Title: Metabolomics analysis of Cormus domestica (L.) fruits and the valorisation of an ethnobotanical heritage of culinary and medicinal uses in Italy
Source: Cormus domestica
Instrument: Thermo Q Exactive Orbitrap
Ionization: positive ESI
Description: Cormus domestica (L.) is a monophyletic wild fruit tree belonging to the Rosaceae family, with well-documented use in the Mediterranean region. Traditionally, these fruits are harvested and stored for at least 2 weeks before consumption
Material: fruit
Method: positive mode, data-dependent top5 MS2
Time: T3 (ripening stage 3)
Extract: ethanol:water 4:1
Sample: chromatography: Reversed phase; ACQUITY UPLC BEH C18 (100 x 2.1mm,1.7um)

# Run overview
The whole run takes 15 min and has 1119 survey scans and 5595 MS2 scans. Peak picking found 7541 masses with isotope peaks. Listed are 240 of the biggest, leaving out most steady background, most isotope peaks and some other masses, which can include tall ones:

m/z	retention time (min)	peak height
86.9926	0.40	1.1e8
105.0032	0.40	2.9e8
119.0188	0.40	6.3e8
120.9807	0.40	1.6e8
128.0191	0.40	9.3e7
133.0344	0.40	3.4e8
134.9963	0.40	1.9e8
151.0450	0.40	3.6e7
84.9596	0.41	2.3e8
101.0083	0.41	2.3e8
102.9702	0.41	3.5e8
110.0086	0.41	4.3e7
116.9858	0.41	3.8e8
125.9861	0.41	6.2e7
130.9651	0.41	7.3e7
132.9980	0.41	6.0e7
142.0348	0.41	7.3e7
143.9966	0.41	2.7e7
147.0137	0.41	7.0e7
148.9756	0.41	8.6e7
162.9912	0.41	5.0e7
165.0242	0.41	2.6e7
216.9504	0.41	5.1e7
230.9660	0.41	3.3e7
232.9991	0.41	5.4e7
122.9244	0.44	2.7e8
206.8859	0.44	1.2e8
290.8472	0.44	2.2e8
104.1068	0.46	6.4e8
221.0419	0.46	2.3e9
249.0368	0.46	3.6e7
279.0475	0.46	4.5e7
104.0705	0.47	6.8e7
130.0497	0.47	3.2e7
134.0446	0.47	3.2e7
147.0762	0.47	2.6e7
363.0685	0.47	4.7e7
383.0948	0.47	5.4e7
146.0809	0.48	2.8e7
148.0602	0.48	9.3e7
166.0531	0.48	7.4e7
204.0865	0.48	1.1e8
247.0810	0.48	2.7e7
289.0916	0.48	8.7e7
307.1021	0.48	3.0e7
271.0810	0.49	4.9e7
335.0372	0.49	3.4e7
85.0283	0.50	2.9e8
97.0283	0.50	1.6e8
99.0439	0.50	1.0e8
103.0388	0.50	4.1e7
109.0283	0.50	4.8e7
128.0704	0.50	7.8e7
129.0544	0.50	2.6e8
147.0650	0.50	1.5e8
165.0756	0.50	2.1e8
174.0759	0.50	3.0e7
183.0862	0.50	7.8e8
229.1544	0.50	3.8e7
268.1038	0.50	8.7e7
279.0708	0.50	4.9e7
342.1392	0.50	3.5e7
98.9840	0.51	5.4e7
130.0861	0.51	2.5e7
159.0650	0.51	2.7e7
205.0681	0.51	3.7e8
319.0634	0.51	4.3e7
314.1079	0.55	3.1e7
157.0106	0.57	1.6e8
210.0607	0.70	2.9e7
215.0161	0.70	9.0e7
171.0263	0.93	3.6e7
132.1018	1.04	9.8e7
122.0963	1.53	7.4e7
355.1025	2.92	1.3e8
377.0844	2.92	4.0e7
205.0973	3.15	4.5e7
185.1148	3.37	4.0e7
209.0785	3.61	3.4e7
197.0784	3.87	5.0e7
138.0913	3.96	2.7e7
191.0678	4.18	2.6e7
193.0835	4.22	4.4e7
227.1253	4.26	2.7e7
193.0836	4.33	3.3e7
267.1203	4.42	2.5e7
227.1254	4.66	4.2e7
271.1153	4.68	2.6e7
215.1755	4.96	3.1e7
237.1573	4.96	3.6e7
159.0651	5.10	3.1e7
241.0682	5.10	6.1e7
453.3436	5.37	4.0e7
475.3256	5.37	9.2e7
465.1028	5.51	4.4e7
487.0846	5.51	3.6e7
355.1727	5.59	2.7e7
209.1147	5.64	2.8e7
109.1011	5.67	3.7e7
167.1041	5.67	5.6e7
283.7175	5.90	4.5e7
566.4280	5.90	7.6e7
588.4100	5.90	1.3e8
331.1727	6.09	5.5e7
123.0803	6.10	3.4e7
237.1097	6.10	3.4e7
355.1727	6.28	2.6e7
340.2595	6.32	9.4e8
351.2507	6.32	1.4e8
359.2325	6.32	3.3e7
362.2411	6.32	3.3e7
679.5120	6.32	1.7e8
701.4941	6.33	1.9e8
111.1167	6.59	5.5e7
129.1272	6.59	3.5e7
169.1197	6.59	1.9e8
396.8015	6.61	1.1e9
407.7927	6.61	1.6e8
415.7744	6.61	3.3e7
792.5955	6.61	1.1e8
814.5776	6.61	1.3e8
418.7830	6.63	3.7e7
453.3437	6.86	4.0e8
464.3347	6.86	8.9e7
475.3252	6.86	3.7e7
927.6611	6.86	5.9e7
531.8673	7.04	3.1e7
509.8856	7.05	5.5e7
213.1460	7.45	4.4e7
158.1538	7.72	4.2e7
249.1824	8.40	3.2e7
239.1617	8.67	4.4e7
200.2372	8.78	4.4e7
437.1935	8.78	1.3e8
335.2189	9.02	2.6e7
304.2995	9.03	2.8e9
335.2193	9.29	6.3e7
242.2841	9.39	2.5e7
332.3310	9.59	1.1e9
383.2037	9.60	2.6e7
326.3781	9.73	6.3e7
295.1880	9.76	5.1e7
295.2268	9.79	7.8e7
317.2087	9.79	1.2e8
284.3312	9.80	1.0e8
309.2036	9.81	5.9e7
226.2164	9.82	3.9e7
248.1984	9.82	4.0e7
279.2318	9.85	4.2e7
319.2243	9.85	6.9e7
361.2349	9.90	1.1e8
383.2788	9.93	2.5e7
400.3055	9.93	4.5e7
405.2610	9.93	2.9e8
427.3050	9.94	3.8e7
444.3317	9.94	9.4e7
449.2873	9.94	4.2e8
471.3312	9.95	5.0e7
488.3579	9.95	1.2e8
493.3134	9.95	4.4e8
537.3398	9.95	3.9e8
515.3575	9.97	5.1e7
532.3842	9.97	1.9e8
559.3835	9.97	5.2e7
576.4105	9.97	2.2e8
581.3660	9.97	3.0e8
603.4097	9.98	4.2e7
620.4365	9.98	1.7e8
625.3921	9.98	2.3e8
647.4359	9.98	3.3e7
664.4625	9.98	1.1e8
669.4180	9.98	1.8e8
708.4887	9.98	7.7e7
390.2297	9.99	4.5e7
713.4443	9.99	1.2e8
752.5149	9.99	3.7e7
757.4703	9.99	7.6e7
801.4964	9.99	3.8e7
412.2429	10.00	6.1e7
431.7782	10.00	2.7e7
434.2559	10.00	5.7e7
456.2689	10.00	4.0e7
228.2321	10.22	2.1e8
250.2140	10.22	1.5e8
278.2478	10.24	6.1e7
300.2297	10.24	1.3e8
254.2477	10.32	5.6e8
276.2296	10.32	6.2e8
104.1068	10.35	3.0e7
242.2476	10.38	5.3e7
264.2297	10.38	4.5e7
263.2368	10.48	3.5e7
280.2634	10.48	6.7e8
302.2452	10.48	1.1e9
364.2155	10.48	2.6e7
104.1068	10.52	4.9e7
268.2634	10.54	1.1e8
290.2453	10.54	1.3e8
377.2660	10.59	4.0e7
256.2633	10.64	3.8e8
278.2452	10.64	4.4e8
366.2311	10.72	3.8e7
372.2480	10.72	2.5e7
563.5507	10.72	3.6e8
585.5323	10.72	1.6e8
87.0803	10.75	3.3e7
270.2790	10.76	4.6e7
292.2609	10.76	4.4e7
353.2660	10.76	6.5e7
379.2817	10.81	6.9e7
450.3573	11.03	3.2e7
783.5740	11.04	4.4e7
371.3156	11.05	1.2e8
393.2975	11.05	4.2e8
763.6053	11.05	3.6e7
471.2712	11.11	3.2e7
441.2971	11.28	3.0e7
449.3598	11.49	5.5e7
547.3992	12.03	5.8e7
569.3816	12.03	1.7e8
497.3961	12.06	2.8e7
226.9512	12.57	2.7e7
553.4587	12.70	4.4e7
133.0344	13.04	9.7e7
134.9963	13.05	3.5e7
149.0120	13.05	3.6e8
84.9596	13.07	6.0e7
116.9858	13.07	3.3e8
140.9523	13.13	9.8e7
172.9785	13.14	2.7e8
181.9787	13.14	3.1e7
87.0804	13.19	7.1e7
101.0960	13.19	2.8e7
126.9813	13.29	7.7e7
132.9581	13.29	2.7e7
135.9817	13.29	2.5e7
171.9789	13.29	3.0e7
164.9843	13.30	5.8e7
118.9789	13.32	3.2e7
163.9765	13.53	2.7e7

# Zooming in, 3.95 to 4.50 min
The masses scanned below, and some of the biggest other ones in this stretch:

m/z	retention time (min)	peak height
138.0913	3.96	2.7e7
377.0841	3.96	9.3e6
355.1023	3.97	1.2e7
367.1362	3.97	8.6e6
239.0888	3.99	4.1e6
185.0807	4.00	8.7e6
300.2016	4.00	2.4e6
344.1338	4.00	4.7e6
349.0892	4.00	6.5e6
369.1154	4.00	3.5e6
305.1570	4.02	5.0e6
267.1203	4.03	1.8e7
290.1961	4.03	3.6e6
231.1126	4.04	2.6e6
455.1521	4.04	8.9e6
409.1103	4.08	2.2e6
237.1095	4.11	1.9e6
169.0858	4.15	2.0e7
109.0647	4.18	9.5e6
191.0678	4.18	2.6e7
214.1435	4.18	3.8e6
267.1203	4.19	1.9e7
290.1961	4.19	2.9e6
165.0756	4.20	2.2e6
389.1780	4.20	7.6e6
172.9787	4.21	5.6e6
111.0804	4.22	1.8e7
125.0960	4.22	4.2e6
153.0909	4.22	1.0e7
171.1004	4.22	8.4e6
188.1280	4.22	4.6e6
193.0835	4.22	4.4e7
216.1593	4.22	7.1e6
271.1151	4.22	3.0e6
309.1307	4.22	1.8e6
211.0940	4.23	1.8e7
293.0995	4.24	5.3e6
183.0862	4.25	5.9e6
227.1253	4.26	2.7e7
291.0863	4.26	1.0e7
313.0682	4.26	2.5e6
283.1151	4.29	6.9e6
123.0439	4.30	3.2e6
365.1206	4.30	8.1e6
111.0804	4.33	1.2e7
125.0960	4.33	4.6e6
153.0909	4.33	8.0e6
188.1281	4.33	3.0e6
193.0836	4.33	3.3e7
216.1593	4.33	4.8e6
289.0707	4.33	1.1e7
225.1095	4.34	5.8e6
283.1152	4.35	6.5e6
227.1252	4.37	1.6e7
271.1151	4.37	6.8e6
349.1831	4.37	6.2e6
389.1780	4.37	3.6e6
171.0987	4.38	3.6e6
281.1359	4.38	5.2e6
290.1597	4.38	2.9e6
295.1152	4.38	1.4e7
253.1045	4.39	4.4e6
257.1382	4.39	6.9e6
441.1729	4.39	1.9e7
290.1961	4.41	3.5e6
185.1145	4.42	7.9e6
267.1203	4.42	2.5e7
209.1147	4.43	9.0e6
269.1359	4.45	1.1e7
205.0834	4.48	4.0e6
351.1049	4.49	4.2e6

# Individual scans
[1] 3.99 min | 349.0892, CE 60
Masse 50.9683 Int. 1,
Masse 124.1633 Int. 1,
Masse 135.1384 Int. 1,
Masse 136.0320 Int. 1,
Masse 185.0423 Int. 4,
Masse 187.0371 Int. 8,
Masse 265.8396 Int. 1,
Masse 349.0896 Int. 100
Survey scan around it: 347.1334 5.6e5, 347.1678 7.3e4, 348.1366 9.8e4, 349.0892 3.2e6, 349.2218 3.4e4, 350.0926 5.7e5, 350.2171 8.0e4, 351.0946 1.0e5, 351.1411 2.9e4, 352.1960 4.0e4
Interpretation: Tentatively O=C(O)C=Cc1ccccc1OC1OC(CO)C(O)C(O)C1O or a related isomer (C15H18O8, [M+Na]+).
Possible structures for C15H18O8 [M+Na]+ (probability):
  33% O=C(O)C=Cc1ccccc1OC1OC(CO)C(O)C(O)C1O
  67% not listed
Peaks:
  185.0423 = C6H10NaO5+
  187.0371 = C9H8NaO3+
  349.0896 = C15H18NaO8+ precursor

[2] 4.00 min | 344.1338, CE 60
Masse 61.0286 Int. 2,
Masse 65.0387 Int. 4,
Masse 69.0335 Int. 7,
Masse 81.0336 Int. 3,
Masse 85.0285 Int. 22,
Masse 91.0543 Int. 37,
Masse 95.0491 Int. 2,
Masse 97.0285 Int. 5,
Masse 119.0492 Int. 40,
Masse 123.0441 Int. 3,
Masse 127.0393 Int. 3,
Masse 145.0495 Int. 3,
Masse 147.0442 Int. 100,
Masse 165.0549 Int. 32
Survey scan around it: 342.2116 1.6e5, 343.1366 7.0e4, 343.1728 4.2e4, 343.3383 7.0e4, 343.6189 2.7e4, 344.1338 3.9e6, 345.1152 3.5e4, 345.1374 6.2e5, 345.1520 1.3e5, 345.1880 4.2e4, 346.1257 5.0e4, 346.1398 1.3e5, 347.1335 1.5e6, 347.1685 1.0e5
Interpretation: Appears at about the same time as scan 1, and the two masses fit one molecule, C15H18O8, as [M+Na]+ there and [M+NH4]+ here. So this ion is probably C15H22NO8+.
Peaks:
  65.0387 = C5H5+
  69.0335 = C4H5O+
  85.0285 = C4H5O2+
  91.0543 = C7H7+
  97.0285 = C5H5O2+
  119.0492 = C8H7O+
  147.0442 = C9H7O2+
  165.0549 = C9H9O3+

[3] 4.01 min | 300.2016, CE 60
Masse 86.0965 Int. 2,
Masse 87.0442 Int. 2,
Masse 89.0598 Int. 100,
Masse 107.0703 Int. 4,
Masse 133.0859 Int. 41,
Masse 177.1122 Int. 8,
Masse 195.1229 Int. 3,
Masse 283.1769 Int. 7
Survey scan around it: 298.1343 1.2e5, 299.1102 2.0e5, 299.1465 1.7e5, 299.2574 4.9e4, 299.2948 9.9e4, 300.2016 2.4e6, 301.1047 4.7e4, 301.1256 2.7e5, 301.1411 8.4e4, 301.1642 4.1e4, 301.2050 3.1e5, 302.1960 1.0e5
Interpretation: Best structure, with high confidence: Hexaethylene glycol, OCCOCCOCCOCCOCCOCCO (C12H26O7, [M+NH4]+). Class: Organooxygen compounds.
Possible structures for C12H26O7 [M+NH4]+ (probability):
  94% Hexaethylene glycol, OCCOCCOCCOCCOCCOCCO
  6% not listed
Peaks:
  89.0598 = C4H9O2+ (*CCOCCO)
  133.0859 = C6H13O3+ (*CCOCCOCCO)

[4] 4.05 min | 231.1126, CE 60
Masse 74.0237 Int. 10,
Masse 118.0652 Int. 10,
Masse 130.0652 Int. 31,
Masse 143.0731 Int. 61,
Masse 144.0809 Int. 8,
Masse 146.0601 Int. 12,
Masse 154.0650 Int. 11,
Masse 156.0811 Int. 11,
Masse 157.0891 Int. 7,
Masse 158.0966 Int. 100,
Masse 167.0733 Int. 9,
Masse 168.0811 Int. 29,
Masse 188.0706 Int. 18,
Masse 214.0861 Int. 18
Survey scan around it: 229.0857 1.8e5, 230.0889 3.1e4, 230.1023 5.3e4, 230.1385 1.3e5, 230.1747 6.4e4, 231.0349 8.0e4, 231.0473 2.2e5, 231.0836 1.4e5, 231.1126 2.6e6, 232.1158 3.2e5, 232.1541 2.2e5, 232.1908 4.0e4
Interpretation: [M+H]+ of Tetrahydroharman-3-carboxylic acid (C13H14N2O2); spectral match. C1(C(=O)O)Cc2c([nH]c3ccccc23)C(C)N1. Belongs to Alkaloids and derivatives > Harmala alkaloids.
Peaks:
  74.0237 = C2H4NO2+
  118.0652 = C8H8N+
  130.0652 = C9H8N+ indolylmethyl (quinolinium)
  143.0731 = C10H9N+•
  144.0809 = C10H10N+ (C3H5NO2 lost)
  146.0601 = C9H8NO+ (C4H7NO lost)
  154.0650 = C11H8N+ (C2H7NO2 lost)
  156.0811 = C11H10N+ (C2H5NO2 lost)
  158.0966 = C11H12N+ (C2H3NO2 lost)
  168.0811 = C12H10N+ (CH5NO2 lost)
  188.0706 = C11H10NO2+ (C2H5N lost)
  214.0861 = C13H12NO2+ (NH3 lost)

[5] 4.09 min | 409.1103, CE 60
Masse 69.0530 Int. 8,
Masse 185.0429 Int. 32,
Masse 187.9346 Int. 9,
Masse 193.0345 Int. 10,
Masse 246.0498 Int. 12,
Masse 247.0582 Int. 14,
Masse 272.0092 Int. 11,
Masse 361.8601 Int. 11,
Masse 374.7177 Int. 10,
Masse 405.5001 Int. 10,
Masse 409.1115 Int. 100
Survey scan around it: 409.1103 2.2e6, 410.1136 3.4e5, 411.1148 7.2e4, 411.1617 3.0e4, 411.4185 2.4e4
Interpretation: Ion formula probably C17H22NaO10+.
Peaks:
  185.0429 = C6H10NaO5+
  193.0345 = C6H9O7+
  246.0498 = C11H11NaO5+•
  247.0582 = C11H12NaO5+
  409.1115 = C17H22NaO10+ precursor

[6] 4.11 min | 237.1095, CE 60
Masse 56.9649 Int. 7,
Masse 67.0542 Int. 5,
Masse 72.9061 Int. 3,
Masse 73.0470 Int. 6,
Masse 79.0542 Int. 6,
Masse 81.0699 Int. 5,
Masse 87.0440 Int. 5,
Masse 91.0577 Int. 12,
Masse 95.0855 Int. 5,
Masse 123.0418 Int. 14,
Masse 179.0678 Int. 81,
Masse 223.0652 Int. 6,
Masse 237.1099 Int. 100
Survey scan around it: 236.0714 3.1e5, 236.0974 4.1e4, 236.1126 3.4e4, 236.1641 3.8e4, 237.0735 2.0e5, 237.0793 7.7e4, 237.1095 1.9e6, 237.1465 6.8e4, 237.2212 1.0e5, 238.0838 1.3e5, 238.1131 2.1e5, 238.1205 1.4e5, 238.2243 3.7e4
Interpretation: C11H18NaO4+; most likely C11H18O4 as [M+Na]+. No structure assigned.
Peaks:
  67.0542 = C5H7+
  79.0542 = C6H7+
  81.0699 = C6H9+
  87.0440 = C4H7O2+
  95.0855 = C7H11+
  123.0418 = C5H8NaO2+
  179.0678 = C8H12NaO3+ (C3H6O lost)
  237.1099 = C11H18NaO4+ precursor

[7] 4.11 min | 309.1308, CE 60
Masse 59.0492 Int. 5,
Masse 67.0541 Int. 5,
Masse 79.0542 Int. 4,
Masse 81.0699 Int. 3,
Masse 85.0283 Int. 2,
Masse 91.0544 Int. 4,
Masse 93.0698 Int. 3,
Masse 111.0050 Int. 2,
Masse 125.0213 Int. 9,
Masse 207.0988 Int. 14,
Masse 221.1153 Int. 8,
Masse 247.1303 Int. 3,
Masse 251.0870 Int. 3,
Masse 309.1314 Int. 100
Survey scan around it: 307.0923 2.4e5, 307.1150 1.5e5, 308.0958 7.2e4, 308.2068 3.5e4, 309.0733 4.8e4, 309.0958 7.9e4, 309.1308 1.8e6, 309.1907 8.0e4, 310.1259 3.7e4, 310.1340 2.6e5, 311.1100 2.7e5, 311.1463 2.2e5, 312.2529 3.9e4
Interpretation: C14H22NaO6+; most likely C14H22O6 as [M+Na]+. No structure assigned.
Peaks:
  59.0492 = C3H7O+
  67.0541 = C5H7+
  79.0542 = C6H7+
  81.0699 = C6H9+
  85.0283 = C4H5O2+
  91.0544 = C7H7+
  93.0698 = C7H9+
  111.0050 = C3H4NaO3+
  125.0213 = C4H6NaO3+
  207.0988 = C10H16NaO3+
  221.1153 = C11H18NaO3+ (C3H4O3 lost)
  247.1303 = C13H20NaO3+ (CH2O3 lost)
  309.1314 = C14H22NaO6+ precursor

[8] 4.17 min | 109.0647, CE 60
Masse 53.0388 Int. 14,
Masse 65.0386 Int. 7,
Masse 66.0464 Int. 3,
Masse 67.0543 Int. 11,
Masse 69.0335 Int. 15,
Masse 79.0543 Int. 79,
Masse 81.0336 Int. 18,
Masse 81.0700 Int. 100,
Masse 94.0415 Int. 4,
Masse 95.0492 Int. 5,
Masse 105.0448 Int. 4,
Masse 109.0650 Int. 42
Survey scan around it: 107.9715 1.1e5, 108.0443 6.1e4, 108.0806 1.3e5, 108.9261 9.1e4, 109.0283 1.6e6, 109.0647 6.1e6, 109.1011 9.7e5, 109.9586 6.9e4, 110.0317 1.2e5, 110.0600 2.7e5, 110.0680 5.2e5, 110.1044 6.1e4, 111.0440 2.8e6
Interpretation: Composition C7H9O+; not identified further.
Peaks:
  53.0388 = C4H5+ (C3H4O lost)
  65.0386 = C5H5+ (C2H4O lost)
  67.0543 = C5H7+ (C2H2O lost)
  69.0335 = C4H5O+ (C3H4 lost)
  79.0543 = C6H7+ (CH2O lost)
  81.0336 = C5H5O+ (C2H4 lost)
  81.0700 = C6H9+ (CO lost)
  95.0492 = C6H7O+ (CH2 lost)
  109.0650 = C7H9O+ precursor

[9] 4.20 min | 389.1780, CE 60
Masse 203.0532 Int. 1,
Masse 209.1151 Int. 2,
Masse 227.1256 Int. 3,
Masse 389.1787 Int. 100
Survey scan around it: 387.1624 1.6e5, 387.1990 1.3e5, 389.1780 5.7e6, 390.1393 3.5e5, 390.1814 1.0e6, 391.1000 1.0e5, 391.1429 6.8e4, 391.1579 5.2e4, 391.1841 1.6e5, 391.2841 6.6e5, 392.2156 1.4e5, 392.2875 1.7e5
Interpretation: C16H30NaO9+; most likely C16H30O9 as [M+Na]+. No structure assigned.
Peaks:
  203.0532 = C6H12NaO6+
  209.1151 = C10H18NaO3+
  227.1256 = C10H20NaO4+
  389.1787 = C16H30NaO9+ precursor

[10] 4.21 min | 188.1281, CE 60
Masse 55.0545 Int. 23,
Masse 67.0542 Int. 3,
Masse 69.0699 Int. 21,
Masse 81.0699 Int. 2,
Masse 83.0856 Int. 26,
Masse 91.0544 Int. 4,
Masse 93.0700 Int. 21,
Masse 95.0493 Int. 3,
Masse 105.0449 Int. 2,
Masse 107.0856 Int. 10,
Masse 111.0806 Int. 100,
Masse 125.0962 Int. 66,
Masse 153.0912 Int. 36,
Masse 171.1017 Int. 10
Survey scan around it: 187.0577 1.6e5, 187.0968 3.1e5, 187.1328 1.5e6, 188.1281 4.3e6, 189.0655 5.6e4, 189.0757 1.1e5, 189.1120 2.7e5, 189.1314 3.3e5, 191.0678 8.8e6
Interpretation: Composition C9H18NO3+; not identified further. Class: Lactones.
Peaks:
  55.0545 = C4H7+
  69.0699 = C5H9+
  83.0856 = C6H11+
  91.0544 = C7H7+
  93.0700 = C7H9+
  107.0856 = C8H11+
  111.0806 = C7H11O+ (C2H7NO2 lost)
  125.0962 = C8H13O+ (CH5NO2 lost)
  153.0912 = C9H13O2+ (H2O + NH3 lost)
  171.1017 = C9H15O3+ (NH3 lost)

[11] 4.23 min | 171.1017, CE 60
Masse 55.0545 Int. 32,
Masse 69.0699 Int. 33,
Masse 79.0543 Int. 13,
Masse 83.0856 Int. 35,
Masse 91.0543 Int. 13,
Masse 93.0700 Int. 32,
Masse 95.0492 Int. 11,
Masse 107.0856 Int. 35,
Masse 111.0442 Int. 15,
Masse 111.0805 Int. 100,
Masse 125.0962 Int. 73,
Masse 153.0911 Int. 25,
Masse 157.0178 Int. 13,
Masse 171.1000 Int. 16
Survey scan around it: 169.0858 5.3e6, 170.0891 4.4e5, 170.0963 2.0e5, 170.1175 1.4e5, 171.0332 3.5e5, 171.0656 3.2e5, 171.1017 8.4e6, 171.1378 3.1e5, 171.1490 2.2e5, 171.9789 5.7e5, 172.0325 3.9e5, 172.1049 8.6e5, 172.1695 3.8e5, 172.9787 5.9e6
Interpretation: C9H15O3+; most likely C9H14O3 as [M+H]+. No structure assigned.
Possible structures for C9H14O3 [M+H]+ (probability):
  18% 4-hydroxybut-2-enyl 2-methylbut-2-enoate, CC=C(C)C(=O)OCC=CCO
  4% [(Z)-hex-2-enyl] 2-oxopropanoate, CCCC=CCOC(=O)C(C)=O
  78% not listed
Peaks:
  55.0545 = C4H7+
  69.0699 = C5H9+
  79.0543 = C6H7+ (C3H8O3 lost)
  83.0856 = C6H11+ (C3H4O3 lost)
  91.0543 = C7H7+
  93.0700 = C7H9+ (C2H6O3 lost)
  95.0492 = C6H7O+ (C3H8O2 lost)
  107.0856 = C8H11+ (CH2O2 + H2O lost)
  111.0442 = C6H7O2+ (C3H8O lost)
  111.0805 = C7H11O+ (C2H4O2 lost)
  125.0962 = C8H13O+ (CH2O2 lost)
  153.0911 = C9H13O2+ (H2O lost)
  171.1000 = C9H15O3+ precursor

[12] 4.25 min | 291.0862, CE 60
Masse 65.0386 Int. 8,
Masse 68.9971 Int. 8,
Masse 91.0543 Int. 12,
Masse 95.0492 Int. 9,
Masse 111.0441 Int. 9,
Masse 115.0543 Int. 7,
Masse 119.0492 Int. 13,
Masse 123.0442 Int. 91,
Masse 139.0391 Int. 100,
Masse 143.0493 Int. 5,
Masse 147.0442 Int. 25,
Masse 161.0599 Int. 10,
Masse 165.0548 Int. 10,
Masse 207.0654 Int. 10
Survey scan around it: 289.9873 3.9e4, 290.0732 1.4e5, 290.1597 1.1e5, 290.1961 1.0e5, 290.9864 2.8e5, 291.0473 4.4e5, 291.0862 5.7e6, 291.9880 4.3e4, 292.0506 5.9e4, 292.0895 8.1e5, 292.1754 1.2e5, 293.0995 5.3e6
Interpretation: Neutral formula C15H14O6 ([M+H]+); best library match epicatechin, SMILES c1(O)cc(O)c2c(c1)OC(c1ccc(O)c(O)c1)C(O)C2. The isomer 3`,4,4`,5,7-Pentahydroxyflavan (Oc1cc(O)c2c(c1)OC(c1ccc(O)c(O)c1)CC2O) fits about as well. (Flavonoids).
Peaks:
  65.0386 = C5H5+
  68.9971 = C3HO2+
  91.0543 = C7H7+
  95.0492 = C6H7O+
  111.0441 = C6H7O2+
  115.0543 = C9H7+
  119.0492 = C8H7O+
  123.0442 = C7H7O2+
  139.0391 = C7H7O3+
  143.0493 = C10H7O+
  147.0442 = C9H7O2+
  161.0599 = C10H9O2+
  165.0548 = C9H9O3+

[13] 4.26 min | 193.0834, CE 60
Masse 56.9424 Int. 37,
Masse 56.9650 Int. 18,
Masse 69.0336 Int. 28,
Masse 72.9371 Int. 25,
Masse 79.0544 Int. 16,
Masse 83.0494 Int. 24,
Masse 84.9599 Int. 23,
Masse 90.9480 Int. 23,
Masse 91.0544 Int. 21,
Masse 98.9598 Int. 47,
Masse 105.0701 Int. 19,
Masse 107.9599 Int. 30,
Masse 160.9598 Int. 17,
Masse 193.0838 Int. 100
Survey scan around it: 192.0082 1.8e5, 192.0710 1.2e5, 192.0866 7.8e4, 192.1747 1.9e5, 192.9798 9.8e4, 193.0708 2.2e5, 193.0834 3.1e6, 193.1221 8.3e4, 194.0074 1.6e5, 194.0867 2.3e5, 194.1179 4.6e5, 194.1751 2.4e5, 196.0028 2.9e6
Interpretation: Comes out with scan 10, and the two masses fit one molecule, C9H14O3, as [M+NH4]+ there and [M+Na]+ here. That would make the ion C9H14NaO3+.

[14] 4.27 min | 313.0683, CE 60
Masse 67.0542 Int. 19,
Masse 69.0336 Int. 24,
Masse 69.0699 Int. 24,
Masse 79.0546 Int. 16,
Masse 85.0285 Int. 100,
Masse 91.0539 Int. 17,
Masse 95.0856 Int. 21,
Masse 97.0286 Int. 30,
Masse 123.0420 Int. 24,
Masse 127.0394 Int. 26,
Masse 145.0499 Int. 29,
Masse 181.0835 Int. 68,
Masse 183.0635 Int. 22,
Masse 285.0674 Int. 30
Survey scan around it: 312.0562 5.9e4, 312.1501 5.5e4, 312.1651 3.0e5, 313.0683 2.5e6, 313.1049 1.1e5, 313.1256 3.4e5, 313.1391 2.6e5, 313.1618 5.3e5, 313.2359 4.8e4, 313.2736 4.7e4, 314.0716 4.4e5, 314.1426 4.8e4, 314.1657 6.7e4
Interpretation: Comes out with scan 12, and the two masses fit one molecule, C15H14O6, as [M+H]+ there and [M+Na]+ here. Likely epicatechin, Oc1cc(O)c2c(c1)OC(c1ccc(O)c(O)c1)C(O)C2 (C15H14O6, [M+Na]+). Class: Flavonoids. Another ion of the same compound would help confirm this.
Peaks:
  67.0542 = C5H7+
  69.0336 = C4H5O+
  69.0699 = C5H9+
  79.0546 = C6H7+
  85.0285 = C4H5O2+
  91.0539 = C7H7+ benzyl/tropylium
  95.0856 = C7H11+
  97.0286 = C5H5O2+
  123.0420 = C5H8NaO2+
  127.0394 = C6H7O3+
  145.0499 = C6H9O4+

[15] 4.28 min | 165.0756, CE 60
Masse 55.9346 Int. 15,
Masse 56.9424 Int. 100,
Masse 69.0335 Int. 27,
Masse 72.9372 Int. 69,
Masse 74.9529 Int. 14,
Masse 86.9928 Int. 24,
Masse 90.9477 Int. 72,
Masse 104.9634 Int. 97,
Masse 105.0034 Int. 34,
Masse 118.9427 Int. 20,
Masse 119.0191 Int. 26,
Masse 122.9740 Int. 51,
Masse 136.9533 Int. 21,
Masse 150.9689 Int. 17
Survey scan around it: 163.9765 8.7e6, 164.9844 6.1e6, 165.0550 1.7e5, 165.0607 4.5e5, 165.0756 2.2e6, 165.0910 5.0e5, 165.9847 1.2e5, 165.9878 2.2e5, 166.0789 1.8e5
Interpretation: C6H13O5+; most likely C6H12O5 as [M+H]+. No structure assigned. Much of the strong signal is not assigned to this ion. The spectrum may be mixed.

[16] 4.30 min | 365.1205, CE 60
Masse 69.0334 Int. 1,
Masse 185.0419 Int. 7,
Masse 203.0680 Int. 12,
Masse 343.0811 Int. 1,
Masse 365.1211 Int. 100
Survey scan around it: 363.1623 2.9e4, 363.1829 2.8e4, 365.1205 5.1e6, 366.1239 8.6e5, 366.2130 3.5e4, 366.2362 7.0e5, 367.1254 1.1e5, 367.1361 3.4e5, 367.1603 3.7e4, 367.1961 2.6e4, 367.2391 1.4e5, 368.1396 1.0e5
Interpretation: C16H22NaO8+; most likely C16H22O8 as [M+Na]+. No structure assigned.
Possible structures for C16H22O8 [M+Na]+ (probability):
  7% Myzodendrone, CC(=O)CCc1ccc(O)c(OC2OC(CO)C(O)C(O)C2O)c1
  7% COC(=O)CCc1ccc(OC2OC(CO)C(O)C(O)C2O)cc1
  3% CC(=O)c1ccc(OC2OC(CO)C(O)C(O)C2O)cc1CCO
  83% not listed
Peaks:
  69.0334 = C4H5O+
  185.0419 = C6H10NaO5+
  203.0680 = C10H12NaO3+
  365.1211 = C16H22NaO8+ precursor

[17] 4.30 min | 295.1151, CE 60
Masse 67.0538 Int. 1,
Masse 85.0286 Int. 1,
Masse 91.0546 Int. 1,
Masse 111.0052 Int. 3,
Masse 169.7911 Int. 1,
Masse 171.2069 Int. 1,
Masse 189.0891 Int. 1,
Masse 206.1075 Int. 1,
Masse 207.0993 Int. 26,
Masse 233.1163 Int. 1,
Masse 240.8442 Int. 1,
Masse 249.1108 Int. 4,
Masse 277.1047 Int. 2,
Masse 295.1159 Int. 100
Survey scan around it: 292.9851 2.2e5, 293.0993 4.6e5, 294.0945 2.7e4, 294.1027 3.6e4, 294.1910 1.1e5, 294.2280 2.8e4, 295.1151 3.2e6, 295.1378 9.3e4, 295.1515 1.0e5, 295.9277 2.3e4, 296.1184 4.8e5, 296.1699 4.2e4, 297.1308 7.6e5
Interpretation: C13H20NaO6+; most likely C13H20O6 as [M+Na]+. No structure assigned.
Peaks:
  85.0286 = C4H5O2+
  111.0052 = C3H4NaO3+
  189.0891 = C10H14NaO2+
  207.0993 = C10H16NaO3+ (C3H4O3 lost)
  249.1108 = C12H18NaO4+ (CH2O2 lost)
  277.1047 = C13H18NaO5+ (H2O lost)
  295.1159 = C13H20NaO6+ precursor

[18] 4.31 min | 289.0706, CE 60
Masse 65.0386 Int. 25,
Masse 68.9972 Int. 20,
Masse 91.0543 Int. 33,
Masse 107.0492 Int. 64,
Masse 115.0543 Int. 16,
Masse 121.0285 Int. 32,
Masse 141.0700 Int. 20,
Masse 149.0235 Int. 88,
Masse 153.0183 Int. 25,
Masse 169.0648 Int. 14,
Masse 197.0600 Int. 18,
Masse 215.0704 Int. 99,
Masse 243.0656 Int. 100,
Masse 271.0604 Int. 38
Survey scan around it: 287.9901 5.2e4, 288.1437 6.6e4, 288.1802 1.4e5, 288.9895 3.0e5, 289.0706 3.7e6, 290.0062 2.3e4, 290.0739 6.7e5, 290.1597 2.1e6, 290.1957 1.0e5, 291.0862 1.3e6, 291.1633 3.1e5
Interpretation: Likely Dihydrokaempferol, O=C1c2c(O)cc(O)cc2OC(c2ccc(O)cc2)C1O (C15H12O6, [M+H]+). Class: Flavonoids.
Possible structures for C15H12O6 [M+H]+ (probability):
  70% Dihydrokaempferol, O=C1c2c(O)cc(O)cc2OC(c2ccc(O)cc2)C1O
  30% not listed
Peaks:
  65.0386 = C5H5+
  68.9972 = C3HO2+
  91.0543 = C7H7+ benzyl/tropylium
  107.0492 = C7H7O+
  115.0543 = C9H7+
  121.0285 = C7H5O2+
  141.0700 = C11H9+
  149.0235 = C8H5O3+
  153.0183 = C7H5O4+
  169.0648 = C12H9O+
  197.0600 = C13H9O2+ (C2H4O4 lost)
  215.0704 = C13H11O3+ (C2H2O3 lost)
  243.0656 = C14H11O4+ (CH2O2 lost)
  271.0604 = C15H11O5+ (H2O lost)

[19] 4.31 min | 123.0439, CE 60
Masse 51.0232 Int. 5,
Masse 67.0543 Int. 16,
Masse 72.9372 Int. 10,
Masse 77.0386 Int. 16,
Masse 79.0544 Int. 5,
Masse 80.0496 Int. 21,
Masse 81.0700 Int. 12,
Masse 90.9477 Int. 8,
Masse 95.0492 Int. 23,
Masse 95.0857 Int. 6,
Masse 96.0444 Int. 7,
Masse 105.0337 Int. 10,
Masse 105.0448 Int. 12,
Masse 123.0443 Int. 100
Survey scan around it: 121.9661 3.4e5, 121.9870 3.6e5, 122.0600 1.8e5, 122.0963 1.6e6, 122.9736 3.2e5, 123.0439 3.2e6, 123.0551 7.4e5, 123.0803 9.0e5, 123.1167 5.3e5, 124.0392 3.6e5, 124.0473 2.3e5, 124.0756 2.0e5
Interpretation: C7H7O2+; most likely C7H6O2 as [M+H]+. No structure assigned.

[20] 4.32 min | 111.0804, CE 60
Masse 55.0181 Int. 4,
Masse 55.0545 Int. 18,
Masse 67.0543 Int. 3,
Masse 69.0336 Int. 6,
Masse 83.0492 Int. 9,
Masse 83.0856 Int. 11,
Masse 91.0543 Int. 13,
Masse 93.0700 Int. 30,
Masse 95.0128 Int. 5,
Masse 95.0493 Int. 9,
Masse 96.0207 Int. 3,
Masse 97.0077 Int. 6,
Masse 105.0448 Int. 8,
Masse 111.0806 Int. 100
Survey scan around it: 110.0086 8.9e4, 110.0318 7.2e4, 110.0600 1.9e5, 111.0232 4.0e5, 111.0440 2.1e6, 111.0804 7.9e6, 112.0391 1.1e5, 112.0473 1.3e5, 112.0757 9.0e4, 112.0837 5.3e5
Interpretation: Composition C7H11O+; not identified further.
Peaks:
  55.0181 = C3H3O+ (C4H8 lost)
  55.0545 = C4H7+ (C3H4O lost)
  67.0543 = C5H7+ (C2H4O lost)
  69.0336 = C4H5O+ (C3H6 lost)
  83.0492 = C5H7O+ (C2H4 lost)
  83.0856 = C6H11+ (CO lost)
  93.0700 = C7H9+ (H2O lost)
  95.0493 = C6H7O+ (CH4 lost)
  111.0806 = C7H11O+ precursor

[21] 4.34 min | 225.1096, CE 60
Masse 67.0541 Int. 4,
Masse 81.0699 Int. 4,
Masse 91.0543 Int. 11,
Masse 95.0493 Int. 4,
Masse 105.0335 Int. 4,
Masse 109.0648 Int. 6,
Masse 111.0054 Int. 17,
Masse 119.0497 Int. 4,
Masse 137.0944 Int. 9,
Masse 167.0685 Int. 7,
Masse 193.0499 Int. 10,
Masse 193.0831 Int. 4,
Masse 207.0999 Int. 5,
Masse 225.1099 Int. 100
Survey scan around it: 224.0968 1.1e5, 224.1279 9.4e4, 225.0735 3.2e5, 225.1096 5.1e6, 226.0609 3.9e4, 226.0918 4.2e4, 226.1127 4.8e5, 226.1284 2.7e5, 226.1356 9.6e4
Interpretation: C10H18NaO4+; most likely C10H18O4 as [M+Na]+. No structure assigned.
Peaks:
  67.0541 = C5H7+
  81.0699 = C6H9+
  91.0543 = C7H7+
  95.0493 = C6H7O+
  105.0335 = C7H5O+
  109.0648 = C7H9O+
  111.0054 = C3H4NaO3+
  119.0497 = C8H7O+
  137.0944 = C7H14NaO+ (C3H4O3 lost)
  167.0685 = C7H12NaO3+ (C3H6O lost)
  193.0831 = C9H14NaO3+ (CH4O lost)
  207.0999 = C10H16NaO3+ (H2O lost)
  225.1099 = C10H18NaO4+ precursor

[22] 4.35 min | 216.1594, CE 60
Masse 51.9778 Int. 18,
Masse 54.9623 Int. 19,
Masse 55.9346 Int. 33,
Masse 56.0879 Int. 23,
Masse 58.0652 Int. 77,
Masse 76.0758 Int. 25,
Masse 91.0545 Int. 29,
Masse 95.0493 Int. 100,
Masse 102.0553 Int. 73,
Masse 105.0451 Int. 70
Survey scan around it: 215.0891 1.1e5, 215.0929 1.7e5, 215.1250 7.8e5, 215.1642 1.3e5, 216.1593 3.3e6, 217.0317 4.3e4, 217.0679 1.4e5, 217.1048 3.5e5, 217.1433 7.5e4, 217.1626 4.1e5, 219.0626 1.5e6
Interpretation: Ion formula probably C11H22NO3+.
Peaks:
  58.0652 = C3H8N+
  76.0758 = C3H10NO+
  91.0545 = C7H7+
  95.0493 = C6H7O+
  102.0553 = C4H8NO2+

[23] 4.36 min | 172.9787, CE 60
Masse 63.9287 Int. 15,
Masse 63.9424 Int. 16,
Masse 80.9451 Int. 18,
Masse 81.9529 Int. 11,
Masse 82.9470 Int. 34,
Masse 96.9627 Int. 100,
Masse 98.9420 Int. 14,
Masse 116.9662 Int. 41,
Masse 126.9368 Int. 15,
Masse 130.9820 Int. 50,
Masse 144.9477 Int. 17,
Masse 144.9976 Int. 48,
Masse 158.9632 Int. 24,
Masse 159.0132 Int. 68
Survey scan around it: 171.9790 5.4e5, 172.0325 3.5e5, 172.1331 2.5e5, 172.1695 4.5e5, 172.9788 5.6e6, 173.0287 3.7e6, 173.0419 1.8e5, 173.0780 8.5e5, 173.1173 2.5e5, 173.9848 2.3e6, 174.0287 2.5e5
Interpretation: Reads as inorganic or metal-containing ion.

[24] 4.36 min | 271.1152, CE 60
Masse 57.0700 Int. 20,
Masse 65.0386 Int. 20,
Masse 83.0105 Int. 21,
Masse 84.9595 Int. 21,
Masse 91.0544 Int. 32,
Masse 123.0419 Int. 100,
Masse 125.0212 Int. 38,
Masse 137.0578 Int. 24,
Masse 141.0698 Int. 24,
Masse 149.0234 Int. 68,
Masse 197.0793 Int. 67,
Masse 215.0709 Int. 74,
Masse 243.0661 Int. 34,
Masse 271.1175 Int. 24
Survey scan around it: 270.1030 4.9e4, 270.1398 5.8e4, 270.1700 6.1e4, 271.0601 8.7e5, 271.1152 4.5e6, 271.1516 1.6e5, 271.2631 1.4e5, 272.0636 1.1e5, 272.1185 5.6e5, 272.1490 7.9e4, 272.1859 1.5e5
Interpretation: Ion formula probably C11H20NaO6+. A better scan would help confirm this.
Peaks:
  57.0700 = C4H9+
  65.0386 = C5H5+
  83.0105 = C2H4NaO2+
  91.0544 = C7H7+
  123.0419 = C5H8NaO2+
  125.0212 = C4H6NaO3+
  137.0578 = C6H10NaO2+
  141.0698 = C11H9+
  197.0793 = C8H14NaO4+ (C3H6O2 lost)
  271.1175 = C11H20NaO6+ precursor

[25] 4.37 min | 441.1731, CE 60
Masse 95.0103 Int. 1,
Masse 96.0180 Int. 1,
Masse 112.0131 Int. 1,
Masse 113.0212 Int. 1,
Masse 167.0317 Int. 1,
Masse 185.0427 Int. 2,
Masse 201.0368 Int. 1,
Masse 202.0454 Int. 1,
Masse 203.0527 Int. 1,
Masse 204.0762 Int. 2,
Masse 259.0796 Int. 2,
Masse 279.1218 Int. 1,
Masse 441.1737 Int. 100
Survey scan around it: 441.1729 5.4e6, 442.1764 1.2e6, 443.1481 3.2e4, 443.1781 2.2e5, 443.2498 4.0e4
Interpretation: Tentatively COc1cc(CCCO)ccc1OC(CO)COC1OC(CO)C(O)C(O)C1O or a related isomer (C19H30O10, [M+Na]+).
Possible structures for C19H30O10 [M+Na]+ (probability):
  18% COc1cc(CCCO)ccc1OC(CO)COC1OC(CO)C(O)C(O)C1O
  4% CCC(O)c1ccc(OC(CO)COC2OC(CO)C(O)C(O)C2O)c(OC)c1
  78% not listed
Peaks:
  95.0103 = C3H4NaO2+
  113.0212 = C3H6NaO3+
  167.0317 = C6H8NaO4+
  185.0427 = C6H10NaO5+
  201.0368 = C6H10NaO6+
  203.0527 = C6H12NaO6+
  204.0762 = C10H13NaO3+•
  259.0796 = C9H16NaO7+
  441.1737 = C19H30NaO10+ precursor

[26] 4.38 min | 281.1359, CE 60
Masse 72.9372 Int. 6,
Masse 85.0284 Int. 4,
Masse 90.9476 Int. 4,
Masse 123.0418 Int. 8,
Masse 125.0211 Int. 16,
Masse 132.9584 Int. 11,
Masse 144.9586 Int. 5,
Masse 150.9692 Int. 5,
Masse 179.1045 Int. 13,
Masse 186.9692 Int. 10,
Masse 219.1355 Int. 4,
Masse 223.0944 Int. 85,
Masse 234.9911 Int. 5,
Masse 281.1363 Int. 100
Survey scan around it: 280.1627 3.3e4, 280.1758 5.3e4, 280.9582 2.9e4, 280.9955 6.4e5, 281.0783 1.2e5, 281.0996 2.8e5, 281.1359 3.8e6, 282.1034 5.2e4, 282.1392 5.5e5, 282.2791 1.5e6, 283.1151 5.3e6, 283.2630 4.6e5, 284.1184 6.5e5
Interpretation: C13H22NaO5+; most likely C13H22O5 as [M+Na]+. No structure assigned.
Peaks:
  85.0284 = C4H5O2+
  123.0418 = C5H8NaO2+
  125.0211 = C4H6NaO3+
  179.1045 = C9H16NaO2+
  219.1355 = C12H20NaO2+ (CH2O3 lost)
  223.0944 = C10H16NaO4+ (C3H6O lost)
  281.1363 = C13H22NaO5+ precursor

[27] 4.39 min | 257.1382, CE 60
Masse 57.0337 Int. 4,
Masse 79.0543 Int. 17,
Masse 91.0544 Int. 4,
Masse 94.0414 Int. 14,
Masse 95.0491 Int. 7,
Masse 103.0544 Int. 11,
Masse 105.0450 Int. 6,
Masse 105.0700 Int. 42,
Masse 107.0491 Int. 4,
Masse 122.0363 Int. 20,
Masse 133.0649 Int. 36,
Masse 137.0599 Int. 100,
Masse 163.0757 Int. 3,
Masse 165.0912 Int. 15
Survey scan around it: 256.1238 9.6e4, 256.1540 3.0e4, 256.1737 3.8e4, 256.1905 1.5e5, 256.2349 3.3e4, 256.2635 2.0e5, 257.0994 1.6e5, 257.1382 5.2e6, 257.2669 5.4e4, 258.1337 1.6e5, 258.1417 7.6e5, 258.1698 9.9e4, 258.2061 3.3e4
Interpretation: C13H21O5+; most likely C13H20O5 as [M+H]+. No structure assigned.
Possible structures for C13H20O5 [M+H]+ (probability):
  50% 2-[4-(3-Hydroxypropyl)-2-methoxyphenoxy]-1,3-propanediol, COc1cc(CCCO)ccc1OC(CO)CO
  50% not listed
Peaks:
  57.0337 = C3H5O+
  79.0543 = C6H7+
  91.0544 = C7H7+
  94.0414 = C6H6O+•
  95.0491 = C6H7O+
  103.0544 = C8H7+
  105.0700 = C8H9+
  122.0363 = C7H6O2+•
  133.0649 = C9H9O+
  137.0599 = C8H9O2+
  165.0912 = C10H13O2+ (C3H8O3 lost)

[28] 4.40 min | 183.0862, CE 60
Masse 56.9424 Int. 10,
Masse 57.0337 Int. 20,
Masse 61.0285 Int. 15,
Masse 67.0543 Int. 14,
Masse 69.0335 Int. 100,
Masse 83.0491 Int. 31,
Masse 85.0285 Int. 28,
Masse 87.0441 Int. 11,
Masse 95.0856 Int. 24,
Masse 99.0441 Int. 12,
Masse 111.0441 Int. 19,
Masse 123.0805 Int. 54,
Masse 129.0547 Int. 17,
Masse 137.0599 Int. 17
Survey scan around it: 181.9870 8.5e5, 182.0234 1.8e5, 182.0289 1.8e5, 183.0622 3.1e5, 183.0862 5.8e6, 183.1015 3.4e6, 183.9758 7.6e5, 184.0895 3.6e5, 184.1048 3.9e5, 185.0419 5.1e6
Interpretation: [M+H]+ of C6H14O6; probably Mannitol, OCC(O)C(O)C(O)C(O)CO or a near isomer.
Peaks:
  57.0337 = C3H5O+
  61.0285 = C2H5O2+
  67.0543 = C5H7+
  69.0335 = C4H5O+
  83.0491 = C5H7O+
  85.0285 = C4H5O2+
  87.0441 = C4H7O2+
  99.0441 = C5H7O2+
  111.0441 = C6H7O2+
  129.0547 = C6H9O3+ (3 H2O lost)

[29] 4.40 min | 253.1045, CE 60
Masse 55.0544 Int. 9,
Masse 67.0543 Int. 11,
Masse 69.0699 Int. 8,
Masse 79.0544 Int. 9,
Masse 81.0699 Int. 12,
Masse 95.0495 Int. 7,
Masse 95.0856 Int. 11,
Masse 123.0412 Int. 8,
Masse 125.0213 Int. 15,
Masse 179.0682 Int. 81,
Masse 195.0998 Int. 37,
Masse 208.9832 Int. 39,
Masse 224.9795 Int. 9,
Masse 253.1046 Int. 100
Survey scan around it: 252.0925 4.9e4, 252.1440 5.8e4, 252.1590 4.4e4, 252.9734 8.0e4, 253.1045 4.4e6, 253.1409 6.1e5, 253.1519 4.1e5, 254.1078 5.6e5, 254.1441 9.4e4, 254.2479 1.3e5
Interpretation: C11H18NaO5+; most likely C11H18O5 as [M+Na]+. No structure assigned.
Peaks:
  55.0544 = C4H7+
  67.0543 = C5H7+
  69.0699 = C5H9+
  79.0544 = C6H7+
  81.0699 = C6H9+
  95.0495 = C6H7O+
  95.0856 = C7H11+
  123.0412 = C5H8NaO2+
  125.0213 = C4H6NaO3+
  179.0682 = C8H12NaO3+ (C3H6O2 lost)
  195.0998 = C9H16NaO3+ (C2H2O2 lost)
  253.1046 = C11H18NaO5+ precursor

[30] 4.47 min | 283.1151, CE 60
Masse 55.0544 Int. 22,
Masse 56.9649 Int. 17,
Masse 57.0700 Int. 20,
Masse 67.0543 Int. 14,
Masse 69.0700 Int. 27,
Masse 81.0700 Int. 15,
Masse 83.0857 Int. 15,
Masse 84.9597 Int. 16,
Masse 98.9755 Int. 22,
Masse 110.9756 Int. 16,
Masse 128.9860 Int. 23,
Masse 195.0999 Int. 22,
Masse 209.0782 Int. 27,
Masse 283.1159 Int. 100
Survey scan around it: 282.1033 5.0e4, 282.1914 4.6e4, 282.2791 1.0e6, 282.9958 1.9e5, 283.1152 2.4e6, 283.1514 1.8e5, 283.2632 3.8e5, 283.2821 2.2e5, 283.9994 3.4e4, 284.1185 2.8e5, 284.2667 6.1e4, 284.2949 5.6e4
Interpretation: C12H20NaO6+; most likely C12H20O6 as [M+Na]+. No structure assigned.
Peaks:
  55.0544 = C4H7+
  57.0700 = C4H9+
  67.0543 = C5H7+
  69.0700 = C5H9+
  81.0700 = C6H9+
  83.0857 = C6H11+
  195.0999 = C9H16NaO3+ (C3H4O3 lost)
  209.0782 = C9H14NaO4+ (C3H6O2 lost)
  283.1159 = C12H20NaO6+ precursor

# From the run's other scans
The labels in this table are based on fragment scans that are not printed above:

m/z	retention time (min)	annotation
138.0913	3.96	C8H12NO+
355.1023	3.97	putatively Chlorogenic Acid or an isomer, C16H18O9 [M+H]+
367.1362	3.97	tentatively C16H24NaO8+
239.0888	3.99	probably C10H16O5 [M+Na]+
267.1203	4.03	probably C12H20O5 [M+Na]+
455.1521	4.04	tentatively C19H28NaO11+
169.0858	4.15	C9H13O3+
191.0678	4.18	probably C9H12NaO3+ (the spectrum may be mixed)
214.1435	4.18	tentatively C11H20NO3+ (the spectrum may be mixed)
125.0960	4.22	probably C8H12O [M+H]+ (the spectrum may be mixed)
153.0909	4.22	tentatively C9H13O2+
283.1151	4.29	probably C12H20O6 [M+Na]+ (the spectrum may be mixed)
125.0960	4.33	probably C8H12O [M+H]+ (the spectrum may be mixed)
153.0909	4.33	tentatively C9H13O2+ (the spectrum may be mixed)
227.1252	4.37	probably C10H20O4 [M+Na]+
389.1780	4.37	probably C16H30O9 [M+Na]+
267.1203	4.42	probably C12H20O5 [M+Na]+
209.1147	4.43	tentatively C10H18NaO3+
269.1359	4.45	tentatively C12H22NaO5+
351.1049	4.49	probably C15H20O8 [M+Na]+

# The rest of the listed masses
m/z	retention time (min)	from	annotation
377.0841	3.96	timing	probably [M+Na]+ of the molecule that gives 355.1023 (putatively Chlorogenic Acid or an isomer)
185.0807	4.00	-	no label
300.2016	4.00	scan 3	Hexaethylene glycol, C12H26O7 [M+NH4]+, usually a lab contaminant
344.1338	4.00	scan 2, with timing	probably [M+NH4]+ of the molecule that gives 349.0892 (tentatively O=C(O)C=Cc1ccccc1OC1OC(CO)C(O)C(O)C1O or an isomer)
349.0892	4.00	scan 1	tentatively O=C(O)C=Cc1ccccc1OC1OC(CO)C(O)C(O)C1O or an isomer, C15H18O8 [M+Na]+
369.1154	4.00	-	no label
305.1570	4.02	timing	probably [M+Na]+ of the molecule that gives 300.2016 (Hexaethylene glycol), usually a lab contaminant
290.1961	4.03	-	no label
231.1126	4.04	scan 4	putatively Tetrahydroharman-3-carboxylic acid, C13H14N2O2 [M+H]+
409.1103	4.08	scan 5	tentatively C17H22NaO10+
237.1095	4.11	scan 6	probably C11H18O4 [M+Na]+
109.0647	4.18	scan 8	C7H9O+
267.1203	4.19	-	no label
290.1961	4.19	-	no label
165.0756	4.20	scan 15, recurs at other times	probably C6H12O5 [M+H]+ (the spectrum may be mixed) (perhaps background, or a peak's tail)
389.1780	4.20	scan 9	probably C16H30O9 [M+Na]+
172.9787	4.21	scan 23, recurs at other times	probably an inorganic or metal-containing ion (perhaps background, or a peak's tail)
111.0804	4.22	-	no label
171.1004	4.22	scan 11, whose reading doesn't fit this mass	no label
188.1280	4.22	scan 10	C9H18NO3+
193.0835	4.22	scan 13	probably C9H14NaO3+
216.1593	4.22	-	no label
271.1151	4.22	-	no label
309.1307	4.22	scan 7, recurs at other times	probably C14H22O6 [M+Na]+ (perhaps background, or a peak's tail)
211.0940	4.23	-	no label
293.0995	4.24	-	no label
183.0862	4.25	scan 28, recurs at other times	likely Mannitol or an isomer, C6H14O6 [M+H]+ (perhaps background, or a peak's tail)
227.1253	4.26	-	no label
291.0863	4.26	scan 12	putatively epicatechin or an isomer, C15H14O6 [M+H]+
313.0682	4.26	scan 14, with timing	probably [M+Na]+ of the molecule that gives 291.0863 (putatively epicatechin or an isomer)
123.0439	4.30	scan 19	probably C7H6O2 [M+H]+
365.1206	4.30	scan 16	probably C16H22O8 [M+Na]+
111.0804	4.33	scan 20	C7H11O+
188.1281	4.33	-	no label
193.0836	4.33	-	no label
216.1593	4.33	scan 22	tentatively C11H22NO3+
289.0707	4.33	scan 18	likely Dihydrokaempferol, C15H12O6 [M+H]+
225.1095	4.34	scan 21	probably C10H18O4 [M+Na]+
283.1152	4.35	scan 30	probably C12H20O6 [M+Na]+
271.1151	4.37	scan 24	tentatively C11H20NaO6+
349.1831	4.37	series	likely an ethoxylated polymer, in a series with steps of C2H4O
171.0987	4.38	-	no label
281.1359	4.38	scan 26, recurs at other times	probably C13H22O5 [M+Na]+ (perhaps background, or a peak's tail)
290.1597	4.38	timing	probably [M+NH4]+ of the molecule that gives 295.1152 (C13H20O6)
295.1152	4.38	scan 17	probably C13H20O6 [M+Na]+
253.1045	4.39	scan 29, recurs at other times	probably C11H18O5 [M+Na]+ (perhaps background, or a peak's tail)
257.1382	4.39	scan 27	probably C13H20O5 [M+H]+
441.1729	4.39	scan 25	tentatively COc1cc(CCCO)ccc1OC(CO)COC1OC(CO)C(O)C(O)C1O or an isomer, C19H30O10 [M+Na]+
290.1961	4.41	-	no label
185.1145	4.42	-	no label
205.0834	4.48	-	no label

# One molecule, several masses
- At 3.97 min, 2 masses probably come from one molecule, putatively Chlorogenic Acid or an isomer (C16H18O9): 355.1023 [M+H]+ and 377.0841 [M+Na]+.
- At 4.00 min, 2 masses probably come from one molecule, Hexaethylene glycol (C12H26O7), usually a lab contaminant: 300.2016 [M+NH4]+ and 305.1570 [M+Na]+.
- At 4.00 min, 2 masses probably come from one molecule, tentatively O=C(O)C=Cc1ccccc1OC1OC(CO)C(O)C(O)C1O or an isomer (C15H18O8): 349.0892 [M+Na]+ and 344.1338 [M+NH4]+.
- At 4.26 min, 2 masses probably come from one molecule, putatively epicatechin or an isomer (C15H14O6): 291.0863 [M+H]+ and 313.0682 [M+Na]+.
- At 4.38 min, 2 masses probably come from one molecule, C13H20O6: 295.1152 [M+Na]+ and 290.1597 [M+NH4]+.